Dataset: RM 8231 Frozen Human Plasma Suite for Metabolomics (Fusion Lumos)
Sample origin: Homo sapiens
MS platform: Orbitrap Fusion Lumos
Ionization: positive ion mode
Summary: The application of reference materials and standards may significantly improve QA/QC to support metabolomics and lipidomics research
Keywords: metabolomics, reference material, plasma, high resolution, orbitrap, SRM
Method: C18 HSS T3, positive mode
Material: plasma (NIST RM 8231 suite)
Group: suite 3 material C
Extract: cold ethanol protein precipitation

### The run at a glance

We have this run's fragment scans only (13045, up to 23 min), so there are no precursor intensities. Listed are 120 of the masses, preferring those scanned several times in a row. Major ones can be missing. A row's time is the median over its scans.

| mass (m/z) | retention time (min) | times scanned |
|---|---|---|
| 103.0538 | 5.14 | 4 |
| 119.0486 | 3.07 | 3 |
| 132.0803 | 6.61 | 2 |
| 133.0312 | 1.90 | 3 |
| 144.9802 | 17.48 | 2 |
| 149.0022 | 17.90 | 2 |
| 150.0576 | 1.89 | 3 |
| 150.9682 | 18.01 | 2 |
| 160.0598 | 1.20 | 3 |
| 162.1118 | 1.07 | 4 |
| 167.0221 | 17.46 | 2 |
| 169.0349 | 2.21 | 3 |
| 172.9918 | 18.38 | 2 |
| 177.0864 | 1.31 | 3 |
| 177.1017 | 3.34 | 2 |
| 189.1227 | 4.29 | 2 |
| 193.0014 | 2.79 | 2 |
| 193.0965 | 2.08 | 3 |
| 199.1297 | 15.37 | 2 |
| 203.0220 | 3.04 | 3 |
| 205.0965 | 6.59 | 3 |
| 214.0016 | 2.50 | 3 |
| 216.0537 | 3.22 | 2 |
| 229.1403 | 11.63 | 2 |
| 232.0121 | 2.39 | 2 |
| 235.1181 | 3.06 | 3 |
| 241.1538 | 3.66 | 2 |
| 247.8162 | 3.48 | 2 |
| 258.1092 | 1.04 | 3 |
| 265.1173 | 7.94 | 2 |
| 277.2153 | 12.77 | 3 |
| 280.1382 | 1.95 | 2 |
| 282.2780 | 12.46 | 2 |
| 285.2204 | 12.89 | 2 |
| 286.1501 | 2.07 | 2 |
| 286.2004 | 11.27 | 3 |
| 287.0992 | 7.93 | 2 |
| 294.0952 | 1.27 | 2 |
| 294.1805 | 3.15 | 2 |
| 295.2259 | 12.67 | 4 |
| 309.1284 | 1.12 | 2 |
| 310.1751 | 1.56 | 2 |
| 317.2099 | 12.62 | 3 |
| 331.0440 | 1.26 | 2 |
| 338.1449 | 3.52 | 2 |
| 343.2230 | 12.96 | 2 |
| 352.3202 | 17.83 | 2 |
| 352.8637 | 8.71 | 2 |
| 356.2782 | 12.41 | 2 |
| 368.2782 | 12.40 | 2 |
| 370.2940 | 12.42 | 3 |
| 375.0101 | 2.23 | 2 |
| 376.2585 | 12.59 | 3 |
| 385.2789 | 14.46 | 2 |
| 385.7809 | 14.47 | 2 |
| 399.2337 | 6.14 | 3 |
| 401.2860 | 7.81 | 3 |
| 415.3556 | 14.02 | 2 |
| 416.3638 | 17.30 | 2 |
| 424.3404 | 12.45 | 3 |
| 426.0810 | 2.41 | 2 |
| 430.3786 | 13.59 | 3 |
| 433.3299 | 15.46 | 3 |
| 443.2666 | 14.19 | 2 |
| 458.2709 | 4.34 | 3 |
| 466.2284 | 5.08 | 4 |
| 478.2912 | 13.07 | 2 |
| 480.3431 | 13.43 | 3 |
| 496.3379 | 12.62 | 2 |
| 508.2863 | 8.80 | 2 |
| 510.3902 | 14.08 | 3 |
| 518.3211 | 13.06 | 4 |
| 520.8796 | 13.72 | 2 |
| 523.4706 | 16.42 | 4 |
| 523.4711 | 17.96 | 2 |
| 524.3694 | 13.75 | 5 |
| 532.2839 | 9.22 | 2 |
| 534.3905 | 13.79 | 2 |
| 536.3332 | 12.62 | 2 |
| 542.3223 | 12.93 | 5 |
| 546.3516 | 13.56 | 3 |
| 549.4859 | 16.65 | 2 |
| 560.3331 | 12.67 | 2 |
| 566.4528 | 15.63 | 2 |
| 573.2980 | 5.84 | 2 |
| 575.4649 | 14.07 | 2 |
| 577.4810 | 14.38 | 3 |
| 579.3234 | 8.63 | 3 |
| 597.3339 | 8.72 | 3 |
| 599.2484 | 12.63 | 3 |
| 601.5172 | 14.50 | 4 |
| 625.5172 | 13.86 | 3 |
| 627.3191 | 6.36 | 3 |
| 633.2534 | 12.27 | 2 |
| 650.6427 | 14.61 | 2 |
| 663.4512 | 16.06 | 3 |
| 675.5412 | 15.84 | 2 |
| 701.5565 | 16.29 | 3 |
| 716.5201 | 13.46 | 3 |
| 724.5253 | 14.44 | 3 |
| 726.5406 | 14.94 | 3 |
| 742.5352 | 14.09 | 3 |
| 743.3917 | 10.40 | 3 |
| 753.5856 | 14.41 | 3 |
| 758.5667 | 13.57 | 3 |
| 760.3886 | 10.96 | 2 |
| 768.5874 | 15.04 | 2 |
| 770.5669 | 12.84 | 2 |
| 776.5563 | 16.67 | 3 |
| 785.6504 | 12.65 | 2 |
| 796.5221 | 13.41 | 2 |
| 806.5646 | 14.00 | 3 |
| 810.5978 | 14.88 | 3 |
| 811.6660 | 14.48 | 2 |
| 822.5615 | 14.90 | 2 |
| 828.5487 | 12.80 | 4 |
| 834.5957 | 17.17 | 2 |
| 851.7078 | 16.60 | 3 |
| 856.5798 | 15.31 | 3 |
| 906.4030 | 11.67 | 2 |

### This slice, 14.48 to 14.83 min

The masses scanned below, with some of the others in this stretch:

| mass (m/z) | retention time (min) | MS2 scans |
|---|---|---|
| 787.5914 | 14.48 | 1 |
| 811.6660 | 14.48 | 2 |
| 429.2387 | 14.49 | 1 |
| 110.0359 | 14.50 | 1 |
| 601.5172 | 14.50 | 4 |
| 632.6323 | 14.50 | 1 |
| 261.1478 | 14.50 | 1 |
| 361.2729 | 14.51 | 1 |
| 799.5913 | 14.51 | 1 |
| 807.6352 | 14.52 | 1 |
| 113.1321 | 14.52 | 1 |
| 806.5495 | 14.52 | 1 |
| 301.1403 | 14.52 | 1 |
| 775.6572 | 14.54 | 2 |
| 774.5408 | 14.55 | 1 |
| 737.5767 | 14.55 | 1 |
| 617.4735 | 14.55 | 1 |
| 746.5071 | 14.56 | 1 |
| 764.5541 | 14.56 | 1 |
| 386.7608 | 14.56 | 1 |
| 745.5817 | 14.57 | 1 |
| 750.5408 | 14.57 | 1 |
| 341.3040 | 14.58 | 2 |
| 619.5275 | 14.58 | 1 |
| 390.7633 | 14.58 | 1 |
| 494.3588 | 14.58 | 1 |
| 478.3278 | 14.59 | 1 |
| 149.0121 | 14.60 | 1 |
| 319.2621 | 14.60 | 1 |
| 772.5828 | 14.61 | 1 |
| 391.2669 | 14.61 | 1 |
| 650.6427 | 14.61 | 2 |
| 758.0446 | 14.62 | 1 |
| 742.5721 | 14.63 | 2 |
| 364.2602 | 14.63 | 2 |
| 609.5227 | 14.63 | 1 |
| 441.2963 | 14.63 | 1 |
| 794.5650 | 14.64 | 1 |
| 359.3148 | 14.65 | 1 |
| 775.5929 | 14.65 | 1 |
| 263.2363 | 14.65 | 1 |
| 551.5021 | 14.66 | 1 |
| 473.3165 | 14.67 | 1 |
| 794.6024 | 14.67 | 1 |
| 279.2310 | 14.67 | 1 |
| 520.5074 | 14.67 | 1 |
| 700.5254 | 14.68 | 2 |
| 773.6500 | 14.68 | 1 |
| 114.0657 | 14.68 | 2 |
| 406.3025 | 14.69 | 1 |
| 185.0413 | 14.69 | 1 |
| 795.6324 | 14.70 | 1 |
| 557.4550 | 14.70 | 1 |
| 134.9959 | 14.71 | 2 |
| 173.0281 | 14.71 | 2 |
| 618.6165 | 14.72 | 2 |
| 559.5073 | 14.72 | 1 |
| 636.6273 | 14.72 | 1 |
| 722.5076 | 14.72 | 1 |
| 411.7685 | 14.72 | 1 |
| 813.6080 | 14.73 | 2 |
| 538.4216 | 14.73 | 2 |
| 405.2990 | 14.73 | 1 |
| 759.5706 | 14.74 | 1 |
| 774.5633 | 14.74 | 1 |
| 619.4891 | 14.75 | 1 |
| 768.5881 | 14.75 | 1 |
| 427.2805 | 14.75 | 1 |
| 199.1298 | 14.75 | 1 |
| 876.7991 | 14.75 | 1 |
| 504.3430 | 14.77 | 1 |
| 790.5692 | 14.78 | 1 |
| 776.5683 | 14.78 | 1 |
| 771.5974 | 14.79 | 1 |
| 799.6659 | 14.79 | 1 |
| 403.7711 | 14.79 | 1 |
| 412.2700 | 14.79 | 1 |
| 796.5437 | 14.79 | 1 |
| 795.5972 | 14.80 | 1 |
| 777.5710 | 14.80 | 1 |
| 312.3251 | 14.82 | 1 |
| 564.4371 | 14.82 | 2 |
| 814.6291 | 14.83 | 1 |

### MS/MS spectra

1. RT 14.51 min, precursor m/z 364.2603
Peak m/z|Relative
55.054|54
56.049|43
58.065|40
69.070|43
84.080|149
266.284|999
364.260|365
The ion is C18H39NO4P+.

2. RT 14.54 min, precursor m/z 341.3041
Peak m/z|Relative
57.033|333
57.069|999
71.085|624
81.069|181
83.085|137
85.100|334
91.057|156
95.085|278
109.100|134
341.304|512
Probably MG 18:0, C21H42O4, as [M+H-H2O]+.
Assigned peaks:
- 57.033 = C3H5O+
- 57.069 = C4H9+
- 71.085 = C5H11+
- 81.069 = C6H9+
- 83.085 = C6H11+
- 85.100 = C6H13+
- 95.085 = C7H11+
- 109.100 = C8H13+
- 341.304 = C21H41O3+ precursor

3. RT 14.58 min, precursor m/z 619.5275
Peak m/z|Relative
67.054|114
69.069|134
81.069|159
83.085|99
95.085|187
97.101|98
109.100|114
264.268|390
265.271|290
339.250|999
Best ion formula, uncertain: C39H71O5+. A better scan would help confirm this. Much of the strong signal is not assigned to this ion.

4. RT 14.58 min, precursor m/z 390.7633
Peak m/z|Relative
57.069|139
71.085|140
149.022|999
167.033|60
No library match. No confident formula. By mass alone: 71.085 C5H11+, 57.069 C4H9+.

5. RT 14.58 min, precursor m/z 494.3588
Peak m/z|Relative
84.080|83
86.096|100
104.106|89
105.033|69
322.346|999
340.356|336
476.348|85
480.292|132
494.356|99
Probably LPE O-20:1, C25H52NO6P, as [M+H]+.
Assigned peaks:
- 84.080 = C5H10N+
- 86.096 = C5H12N+
- 104.106 = C5H14NO+
- 105.033 = C7H5O+
- 322.346 = C22H44N+
- 340.356 = C22H46NO+
- 476.348 = C25H51NO5P+ (loss of H2O)
- 494.356 = C25H53NO6P+ precursor

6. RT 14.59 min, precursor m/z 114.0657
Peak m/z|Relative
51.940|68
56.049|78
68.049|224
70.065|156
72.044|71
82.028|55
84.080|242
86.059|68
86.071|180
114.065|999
Ion C4H8N3O+, likely [M+H]+ of C4H7N3O; structure open.

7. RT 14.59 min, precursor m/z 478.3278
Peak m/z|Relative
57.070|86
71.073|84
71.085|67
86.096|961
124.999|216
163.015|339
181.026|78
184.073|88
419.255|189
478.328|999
A weak lead: LPC 16:0, C24H50NO7P, [M+H-H2O]+.
Assigned peaks:
- 57.070 = C4H9+
- 71.085 = C5H11+
- 86.096 = C5H12N+
- 124.999 = C2H6O4P+
- 163.015 = C5H8O4P+
- 181.026 = C5H10O5P+
- 184.073 = C5H15NO4P+
- 478.328 = C24H49NO6P+ precursor

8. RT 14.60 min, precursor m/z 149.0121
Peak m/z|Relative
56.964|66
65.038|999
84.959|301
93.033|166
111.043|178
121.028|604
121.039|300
Reads as calcium adduct ion (CaC3H9O4+). A better scan would help confirm this.

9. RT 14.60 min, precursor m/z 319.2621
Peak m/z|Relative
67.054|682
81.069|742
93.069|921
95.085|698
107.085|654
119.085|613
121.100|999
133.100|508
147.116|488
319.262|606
A weak lead: FA 20:3;O methyl ester, C21H36O3, [M+H-H2O]+.
Assigned peaks:
- 67.054 = C5H7+
- 81.069 = C6H9+
- 93.069 = C7H9+
- 95.085 = C7H11+
- 107.085 = C8H11+
- 119.085 = C9H11+
- 121.100 = C9H13+
- 133.100 = C10H13+
- 147.116 = C11H15+
- 319.262 = C21H35O2+ precursor

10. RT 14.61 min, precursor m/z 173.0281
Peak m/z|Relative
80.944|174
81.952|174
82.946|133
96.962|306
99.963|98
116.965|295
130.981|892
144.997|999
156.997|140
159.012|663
Reads as inorganic or metal-containing ion. A better scan would help confirm this.

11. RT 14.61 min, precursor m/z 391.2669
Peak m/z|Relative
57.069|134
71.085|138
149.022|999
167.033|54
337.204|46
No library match. No confident formula. By mass alone: 71.085 C5H11+, 57.069 C4H9+.

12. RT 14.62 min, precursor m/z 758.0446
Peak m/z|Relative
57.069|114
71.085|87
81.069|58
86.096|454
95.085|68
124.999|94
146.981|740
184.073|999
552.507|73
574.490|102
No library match. No confident formula. By mass alone: 95.085 C7H11+, 86.096 C5H12N+, 81.069 C6H9+, 71.085 C5H11+, 57.069 C4H9+.

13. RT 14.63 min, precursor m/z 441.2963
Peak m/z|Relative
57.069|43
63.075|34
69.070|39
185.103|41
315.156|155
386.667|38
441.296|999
[M+Na]+ of C26H42O4; a weak lead is Diisononyl phthalate, CC(C)CCCCCCOC(=O)c1ccccc1C(=O)OCCCCCCC(C)C or something close to it. Likely class: Benzene and substituted derivatives.
Assigned peaks:
- 57.069 = C4H9+
- 69.070 = C5H9+
- 315.156 = C17H24NaO4+
- 441.296 = C26H42NaO4+ precursor

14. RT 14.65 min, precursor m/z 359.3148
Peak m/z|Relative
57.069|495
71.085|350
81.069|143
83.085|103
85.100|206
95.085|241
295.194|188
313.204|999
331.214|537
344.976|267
The ion is C21H43O4+. Much of the strong signal is not assigned to this ion.

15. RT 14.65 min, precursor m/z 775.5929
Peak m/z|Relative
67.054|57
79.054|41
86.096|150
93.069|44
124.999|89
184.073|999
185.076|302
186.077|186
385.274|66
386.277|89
Best ion formula, uncertain: C42H84N2O8P+. Another ion of the same compound would help confirm this.
Assigned peaks:
- 67.054 = C5H7+
- 79.054 = C6H7+
- 86.096 = C5H12N+
- 93.069 = C7H9+
- 124.999 = C2H6O4P+
- 184.073 = C5H15NO4P+

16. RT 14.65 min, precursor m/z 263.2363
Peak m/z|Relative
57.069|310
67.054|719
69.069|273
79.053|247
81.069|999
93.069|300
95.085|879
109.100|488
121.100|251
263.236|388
The ion is C18H31O+.
Assigned peaks:
- 57.069 = C4H9+
- 67.054 = C5H7+
- 69.069 = C5H9+
- 79.053 = C6H7+
- 81.069 = C6H9+
- 93.069 = C7H9+
- 95.085 = C7H11+
- 109.100 = C8H13+
- 121.100 = C9H13+
- 263.236 = C18H31O+ precursor

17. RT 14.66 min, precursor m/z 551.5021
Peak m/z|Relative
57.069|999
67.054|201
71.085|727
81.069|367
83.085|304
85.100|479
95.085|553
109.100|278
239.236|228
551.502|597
Best ion formula, uncertain: C35H67O4+.
Assigned peaks:
- 57.069 = C4H9+
- 67.054 = C5H7+
- 71.085 = C5H11+
- 81.069 = C6H9+
- 83.085 = C6H11+
- 85.100 = C6H13+
- 95.085 = C7H11+
- 109.100 = C8H13+
- 239.236 = C16H31O+
- 551.502 = C35H67O4+ precursor

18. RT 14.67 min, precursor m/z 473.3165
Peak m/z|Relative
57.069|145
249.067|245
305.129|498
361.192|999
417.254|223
Ion C29H46O3P+, likely [M+H]+ of C29H45O3P; structure open.

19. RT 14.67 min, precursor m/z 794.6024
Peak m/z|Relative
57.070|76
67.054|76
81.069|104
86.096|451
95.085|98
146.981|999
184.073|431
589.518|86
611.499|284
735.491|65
The ion is C46H85NO7P+. A better scan would help confirm this.
Assigned peaks:
- 57.070 = C4H9+
- 67.054 = C5H7+
- 81.069 = C6H9+
- 86.096 = C5H12N+
- 95.085 = C7H11+
- 184.073 = C5H15NO4P+
- 611.499 = C40H67O4+

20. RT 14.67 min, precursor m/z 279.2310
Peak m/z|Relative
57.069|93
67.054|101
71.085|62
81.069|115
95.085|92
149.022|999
The ion is C18H31O2+. Much of the strong signal is not assigned to this ion.

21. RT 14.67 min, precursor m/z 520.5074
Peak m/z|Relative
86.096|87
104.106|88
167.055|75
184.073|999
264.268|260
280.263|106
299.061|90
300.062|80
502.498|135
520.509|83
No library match. No confident formula. By mass alone: 167.055 C6H7N4O2+, 104.106 C5H14NO+, 86.096 C5H12N+.

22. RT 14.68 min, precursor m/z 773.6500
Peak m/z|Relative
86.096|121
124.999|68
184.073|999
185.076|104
[M+H]+ of SM 39:1;O2, C44H89N2O6P (rule-based lipid annotation).
Assigned peaks:
- 86.096 = C5H12N+
- 124.999 = C2H6O4P+
- 184.073 = C5H15NO4P+

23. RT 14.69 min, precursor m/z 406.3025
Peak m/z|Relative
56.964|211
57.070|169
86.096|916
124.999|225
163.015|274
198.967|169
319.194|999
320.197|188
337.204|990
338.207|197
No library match. No confident formula. By mass alone: 86.096 C5H12N+, 57.070 C4H9+.

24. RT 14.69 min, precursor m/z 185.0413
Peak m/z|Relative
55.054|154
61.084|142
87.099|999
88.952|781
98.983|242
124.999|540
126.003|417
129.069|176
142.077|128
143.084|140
Best ion formula, uncertain: C6H10NaO5+. This spectrum alone may not be enough to confirm it. Much of the strong signal is not assigned to this ion.

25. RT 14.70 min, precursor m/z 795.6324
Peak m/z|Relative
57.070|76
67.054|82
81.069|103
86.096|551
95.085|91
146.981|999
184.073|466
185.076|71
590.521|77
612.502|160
Elutes with scan 22, and together they fit one molecule, C44H89N2O6P, as [M+H]+ there and [M+Na]+ here. That would make the ion C44H89N2NaO6P+.
Assigned peaks:
- 57.070 = C4H9+
- 67.054 = C5H7+
- 81.069 = C6H9+
- 86.096 = C5H12N+
- 95.085 = C7H11+
- 146.981 = C2H5NaO4P+

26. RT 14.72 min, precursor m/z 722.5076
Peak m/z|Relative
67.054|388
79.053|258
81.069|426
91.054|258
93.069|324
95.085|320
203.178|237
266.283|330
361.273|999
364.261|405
A weak lead: PE O-34:3, C39H74NO7P, [M+Na]+. Another ion of the same compound would help confirm this.
Assigned peaks:
- 67.054 = C5H7+
- 79.053 = C6H7+
- 81.069 = C6H9+
- 91.054 = C7H7+
- 93.069 = C7H9+
- 95.085 = C7H11+
- 203.178 = C15H23+
- 266.283 = C18H36N+
- 361.273 = C26H35N+•
- 364.261 = C25H34NO+

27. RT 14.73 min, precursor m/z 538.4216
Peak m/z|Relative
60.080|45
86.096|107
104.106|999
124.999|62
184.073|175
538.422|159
Ion C28H61NO6P+, likely [M+H]+ of C28H60NO6P; structure open.
Assigned peaks:
- 60.080 = C3H10N+
- 86.096 = C5H12N+
- 104.106 = C5H14NO+
- 124.999 = C2H6O4P+
- 184.073 = C5H15NO4P+
- 538.422 = C28H61NO6P+ precursor

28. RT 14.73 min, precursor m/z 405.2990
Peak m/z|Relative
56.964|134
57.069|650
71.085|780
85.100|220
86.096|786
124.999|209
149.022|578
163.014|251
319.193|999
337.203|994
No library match. No confident formula. By mass alone: 86.096 C5H12N+, 85.100 C6H13+, 71.085 C5H11+, 57.069 C4H9+.

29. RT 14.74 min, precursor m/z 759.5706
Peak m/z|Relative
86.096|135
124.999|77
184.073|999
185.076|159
Probably PC 34:2, C42H80NO8P, as [M+H]+. What was isolated is the M+1 isotope of that ion.

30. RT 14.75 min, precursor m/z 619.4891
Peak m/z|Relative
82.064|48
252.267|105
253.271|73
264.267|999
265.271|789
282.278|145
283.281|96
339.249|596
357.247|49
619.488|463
Best ion formula, uncertain: C36H68NaO6+. A better scan would help confirm this. Much of the strong signal is not assigned to this ion.

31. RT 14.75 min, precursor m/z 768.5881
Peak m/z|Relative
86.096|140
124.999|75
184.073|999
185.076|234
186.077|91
[M+H]+ of PC O-36:4, C44H82NO7P (rule-based lipid annotation). Sum composition; the individual chains are not resolved.
Assigned peaks:
- 86.096 = C5H12N+
- 124.999 = C2H6O4P+
- 184.073 = C5H15NO4P+

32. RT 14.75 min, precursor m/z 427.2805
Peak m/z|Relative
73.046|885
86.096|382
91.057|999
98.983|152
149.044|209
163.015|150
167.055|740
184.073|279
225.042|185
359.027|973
Reads as siloxane background ion.

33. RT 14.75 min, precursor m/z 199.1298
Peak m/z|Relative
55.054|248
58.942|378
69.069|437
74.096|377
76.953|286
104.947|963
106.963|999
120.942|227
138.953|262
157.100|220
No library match. No confident formula. By mass alone: 74.096 C4H12N+.

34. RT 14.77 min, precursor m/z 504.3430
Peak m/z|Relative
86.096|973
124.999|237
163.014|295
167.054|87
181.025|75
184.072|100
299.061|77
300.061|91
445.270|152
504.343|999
Best ion formula, uncertain: C26H51NO6P+.
Assigned peaks:
- 86.096 = C5H12N+
- 124.999 = C2H6O4P+
- 163.014 = C5H8O4P+
- 181.025 = C5H10O5P+
- 184.072 = C5H15NO4P+
- 445.270 = C23H42O6P+ (loss of C3H9N)
- 504.343 = C26H51NO6P+ precursor

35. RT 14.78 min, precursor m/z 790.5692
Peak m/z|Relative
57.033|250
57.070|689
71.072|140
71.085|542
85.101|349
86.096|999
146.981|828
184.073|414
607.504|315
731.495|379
Comes out with scan 31, and the two masses fit one molecule, C44H82NO7P, as [M+H]+ there and [M+Na]+ here. A weak lead: PC O-36:4, C44H82NO7P, [M+Na]+.
Assigned peaks:
- 57.033 = C3H5O+
- 57.070 = C4H9+
- 71.085 = C5H11+
- 85.101 = C6H13+
- 86.096 = C5H12N+
- 146.981 = C2H5NaO4P+
- 731.495 = C41H73NaO7P+ (loss of C3H9N)

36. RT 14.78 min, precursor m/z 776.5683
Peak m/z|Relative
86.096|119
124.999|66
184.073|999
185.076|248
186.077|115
The ion is C42H81NO9P+. Likely class: Glycerophospholipids. What was isolated is the M+2 isotope of that ion.

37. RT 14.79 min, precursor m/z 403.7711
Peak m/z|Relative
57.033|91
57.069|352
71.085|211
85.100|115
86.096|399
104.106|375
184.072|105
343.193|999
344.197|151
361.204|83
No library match. No confident formula. By mass alone: 104.106 C5H14NO+, 86.096 C5H12N+, 85.100 C6H13+, 71.085 C5H11+, 57.069 C4H9+, 57.033 C3H5O+. Possible markers: 104.106 (choline).

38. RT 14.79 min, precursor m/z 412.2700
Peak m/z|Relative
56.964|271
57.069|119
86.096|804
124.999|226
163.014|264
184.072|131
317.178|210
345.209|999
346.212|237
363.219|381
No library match. No confident formula. By mass alone: 86.096 C5H12N+, 57.069 C4H9+.

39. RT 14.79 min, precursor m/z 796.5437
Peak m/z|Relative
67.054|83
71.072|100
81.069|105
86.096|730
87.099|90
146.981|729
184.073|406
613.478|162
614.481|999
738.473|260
Best ion formula, uncertain: C42H80NNaO9P+.
Assigned peaks:
- 67.054 = C5H7+
- 81.069 = C6H9+
- 86.096 = C5H12N+
- 146.981 = C2H5NaO4P+

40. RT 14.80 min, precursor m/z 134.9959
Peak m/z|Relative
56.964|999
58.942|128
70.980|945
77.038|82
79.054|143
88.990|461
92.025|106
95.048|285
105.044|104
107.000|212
Reads as calcium adduct ion (CaC2H7O4+).

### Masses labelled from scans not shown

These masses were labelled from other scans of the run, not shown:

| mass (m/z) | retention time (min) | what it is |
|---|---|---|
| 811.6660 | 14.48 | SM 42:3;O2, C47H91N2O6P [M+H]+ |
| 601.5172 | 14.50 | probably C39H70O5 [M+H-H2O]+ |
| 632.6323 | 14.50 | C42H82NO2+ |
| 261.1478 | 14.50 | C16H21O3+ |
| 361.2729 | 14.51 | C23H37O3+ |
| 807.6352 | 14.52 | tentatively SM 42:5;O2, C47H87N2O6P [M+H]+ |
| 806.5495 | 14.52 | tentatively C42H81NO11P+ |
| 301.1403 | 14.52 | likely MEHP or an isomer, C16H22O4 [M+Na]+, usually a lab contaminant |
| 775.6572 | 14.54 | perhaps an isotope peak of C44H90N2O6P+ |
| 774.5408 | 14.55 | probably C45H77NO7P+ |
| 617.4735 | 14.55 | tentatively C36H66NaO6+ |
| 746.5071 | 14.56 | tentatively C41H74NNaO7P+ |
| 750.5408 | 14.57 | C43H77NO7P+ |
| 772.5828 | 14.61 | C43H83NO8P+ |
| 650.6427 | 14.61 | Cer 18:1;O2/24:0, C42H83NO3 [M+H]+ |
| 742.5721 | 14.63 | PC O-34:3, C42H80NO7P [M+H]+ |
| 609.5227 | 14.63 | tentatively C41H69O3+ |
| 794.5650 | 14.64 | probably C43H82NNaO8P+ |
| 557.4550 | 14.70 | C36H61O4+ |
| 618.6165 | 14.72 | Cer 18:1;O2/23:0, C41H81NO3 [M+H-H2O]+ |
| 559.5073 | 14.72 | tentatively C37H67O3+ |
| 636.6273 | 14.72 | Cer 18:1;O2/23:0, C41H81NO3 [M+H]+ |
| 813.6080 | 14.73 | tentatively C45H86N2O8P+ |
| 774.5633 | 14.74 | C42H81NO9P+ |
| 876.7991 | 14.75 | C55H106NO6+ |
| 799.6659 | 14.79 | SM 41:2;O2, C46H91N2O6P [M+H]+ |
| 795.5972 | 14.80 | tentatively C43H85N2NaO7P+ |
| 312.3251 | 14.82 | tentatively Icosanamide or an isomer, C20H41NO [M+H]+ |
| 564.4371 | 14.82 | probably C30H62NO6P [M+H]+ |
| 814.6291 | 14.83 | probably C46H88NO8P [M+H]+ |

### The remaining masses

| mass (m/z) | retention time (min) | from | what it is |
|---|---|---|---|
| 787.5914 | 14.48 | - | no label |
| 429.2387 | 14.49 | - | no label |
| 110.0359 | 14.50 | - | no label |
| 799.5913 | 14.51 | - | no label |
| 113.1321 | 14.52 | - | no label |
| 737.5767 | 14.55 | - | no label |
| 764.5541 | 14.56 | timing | probably [M+Na]+ of the molecule that gives 742.5721 (PC O-34:3) |
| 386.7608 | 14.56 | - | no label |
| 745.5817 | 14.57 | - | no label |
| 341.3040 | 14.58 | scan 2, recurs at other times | likely MG 18:0, C21H42O4 [M+H-H2O]+ (perhaps background, or a peak's tail) |
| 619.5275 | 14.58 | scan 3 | tentatively C39H71O5+ (the spectrum may be mixed) |
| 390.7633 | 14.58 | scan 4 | no label |
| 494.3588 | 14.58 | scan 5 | likely LPE O-20:1, C25H52NO6P [M+H]+ |
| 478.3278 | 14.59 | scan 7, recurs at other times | tentatively LPC 16:0, C24H50NO7P [M+H-H2O]+ (perhaps background, or a peak's tail) |
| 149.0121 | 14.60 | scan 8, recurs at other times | probably a calcium adduct ion (perhaps background, or a peak's tail) |
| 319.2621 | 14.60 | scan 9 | tentatively FA 20:3;O methyl ester, C21H36O3 [M+H-H2O]+ |
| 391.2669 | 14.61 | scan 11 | no label |
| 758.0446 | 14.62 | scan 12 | no label |
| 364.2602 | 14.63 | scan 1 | probably C18H39NO4P+ |
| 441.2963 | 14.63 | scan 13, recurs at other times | tentatively Diisononyl phthalate or an isomer, C26H42O4 [M+Na]+, usually a lab contaminant (perhaps background, or a peak's tail) |
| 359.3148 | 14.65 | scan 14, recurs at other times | probably C21H43O4+ (the spectrum may be mixed) (perhaps background, or a peak's tail) |
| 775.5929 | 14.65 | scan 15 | tentatively C42H84N2O8P+ |
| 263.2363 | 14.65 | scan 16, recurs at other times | C18H31O+ (perhaps background, or a peak's tail) |
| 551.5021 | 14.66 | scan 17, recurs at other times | tentatively C35H67O4+ (perhaps background, or a peak's tail) |
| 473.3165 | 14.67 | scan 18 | probably C29H45O3P [M+H]+ |
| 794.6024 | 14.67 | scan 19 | probably C46H85NO7P+ |
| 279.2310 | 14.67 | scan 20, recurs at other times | probably C18H31O2+ (the spectrum may be mixed) (perhaps background, or a peak's tail) |
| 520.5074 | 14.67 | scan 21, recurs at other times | no label (perhaps background, or a peak's tail) |
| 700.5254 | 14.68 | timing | probably [M+H]+ of the molecule that gives 722.5076 (tentatively PE O-34:3) |
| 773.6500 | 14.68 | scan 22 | SM 39:1;O2, C44H89N2O6P [M+H]+ |
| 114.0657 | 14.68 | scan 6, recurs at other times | probably C4H7N3O [M+H]+ (perhaps background, or a peak's tail) |
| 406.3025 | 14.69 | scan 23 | no label |
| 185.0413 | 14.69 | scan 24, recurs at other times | tentatively C6H10NaO5+ (the spectrum may be mixed) (perhaps background, or a peak's tail) |
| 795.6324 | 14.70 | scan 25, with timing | probably [M+Na]+ of the molecule that gives 773.6500 (SM 39:1;O2) |
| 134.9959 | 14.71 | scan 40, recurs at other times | probably a calcium adduct ion (perhaps background, or a peak's tail) |
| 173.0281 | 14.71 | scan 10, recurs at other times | probably an inorganic or metal-containing ion (perhaps background, or a peak's tail) |
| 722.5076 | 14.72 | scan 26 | tentatively PE O-34:3, C39H74NO7P [M+Na]+ |
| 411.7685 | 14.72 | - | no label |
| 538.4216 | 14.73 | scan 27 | probably C28H60NO6P [M+H]+ |
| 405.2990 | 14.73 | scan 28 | no label |
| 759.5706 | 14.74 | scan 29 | perhaps an isotope peak of C42H81NO8P+ |
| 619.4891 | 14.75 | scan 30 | tentatively C36H68NaO6+ (the spectrum may be mixed) |
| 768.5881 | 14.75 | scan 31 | PC O-36:4, C44H82NO7P [M+H]+ |
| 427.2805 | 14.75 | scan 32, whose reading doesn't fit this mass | no label |
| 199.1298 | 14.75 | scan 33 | no label |
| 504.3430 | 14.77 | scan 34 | tentatively C26H51NO6P+ |
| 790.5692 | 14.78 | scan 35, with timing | probably [M+Na]+ of the molecule that gives 768.5881 (PC O-36:4) |
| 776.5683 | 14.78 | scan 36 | perhaps an isotope peak of C42H81NO9P+ |
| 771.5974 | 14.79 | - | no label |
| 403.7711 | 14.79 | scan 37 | no label |
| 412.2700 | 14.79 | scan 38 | no label |
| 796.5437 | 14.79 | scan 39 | tentatively C42H80NNaO9P+ |
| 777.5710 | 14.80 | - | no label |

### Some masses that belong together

- At 14.63 min, 2 masses probably come from one molecule, PC O-34:3 (C42H80NO7P): 742.5721 [M+H]+ and 764.5541 [M+Na]+.
- At 14.68 min, 2 masses probably come from one molecule, SM 39:1;O2 (C44H89N2O6P): 773.6500 [M+H]+ and 795.6324 [M+Na]+.
- At 14.72 min, 2 masses probably come from one molecule, tentatively PE O-34:3 (C39H74NO7P): 722.5076 [M+Na]+ and 700.5254 [M+H]+.
- At 14.75 min, 2 masses probably come from one molecule, PC O-36:4 (C44H82NO7P): 768.5881 [M+H]+ and 790.5692 [M+Na]+.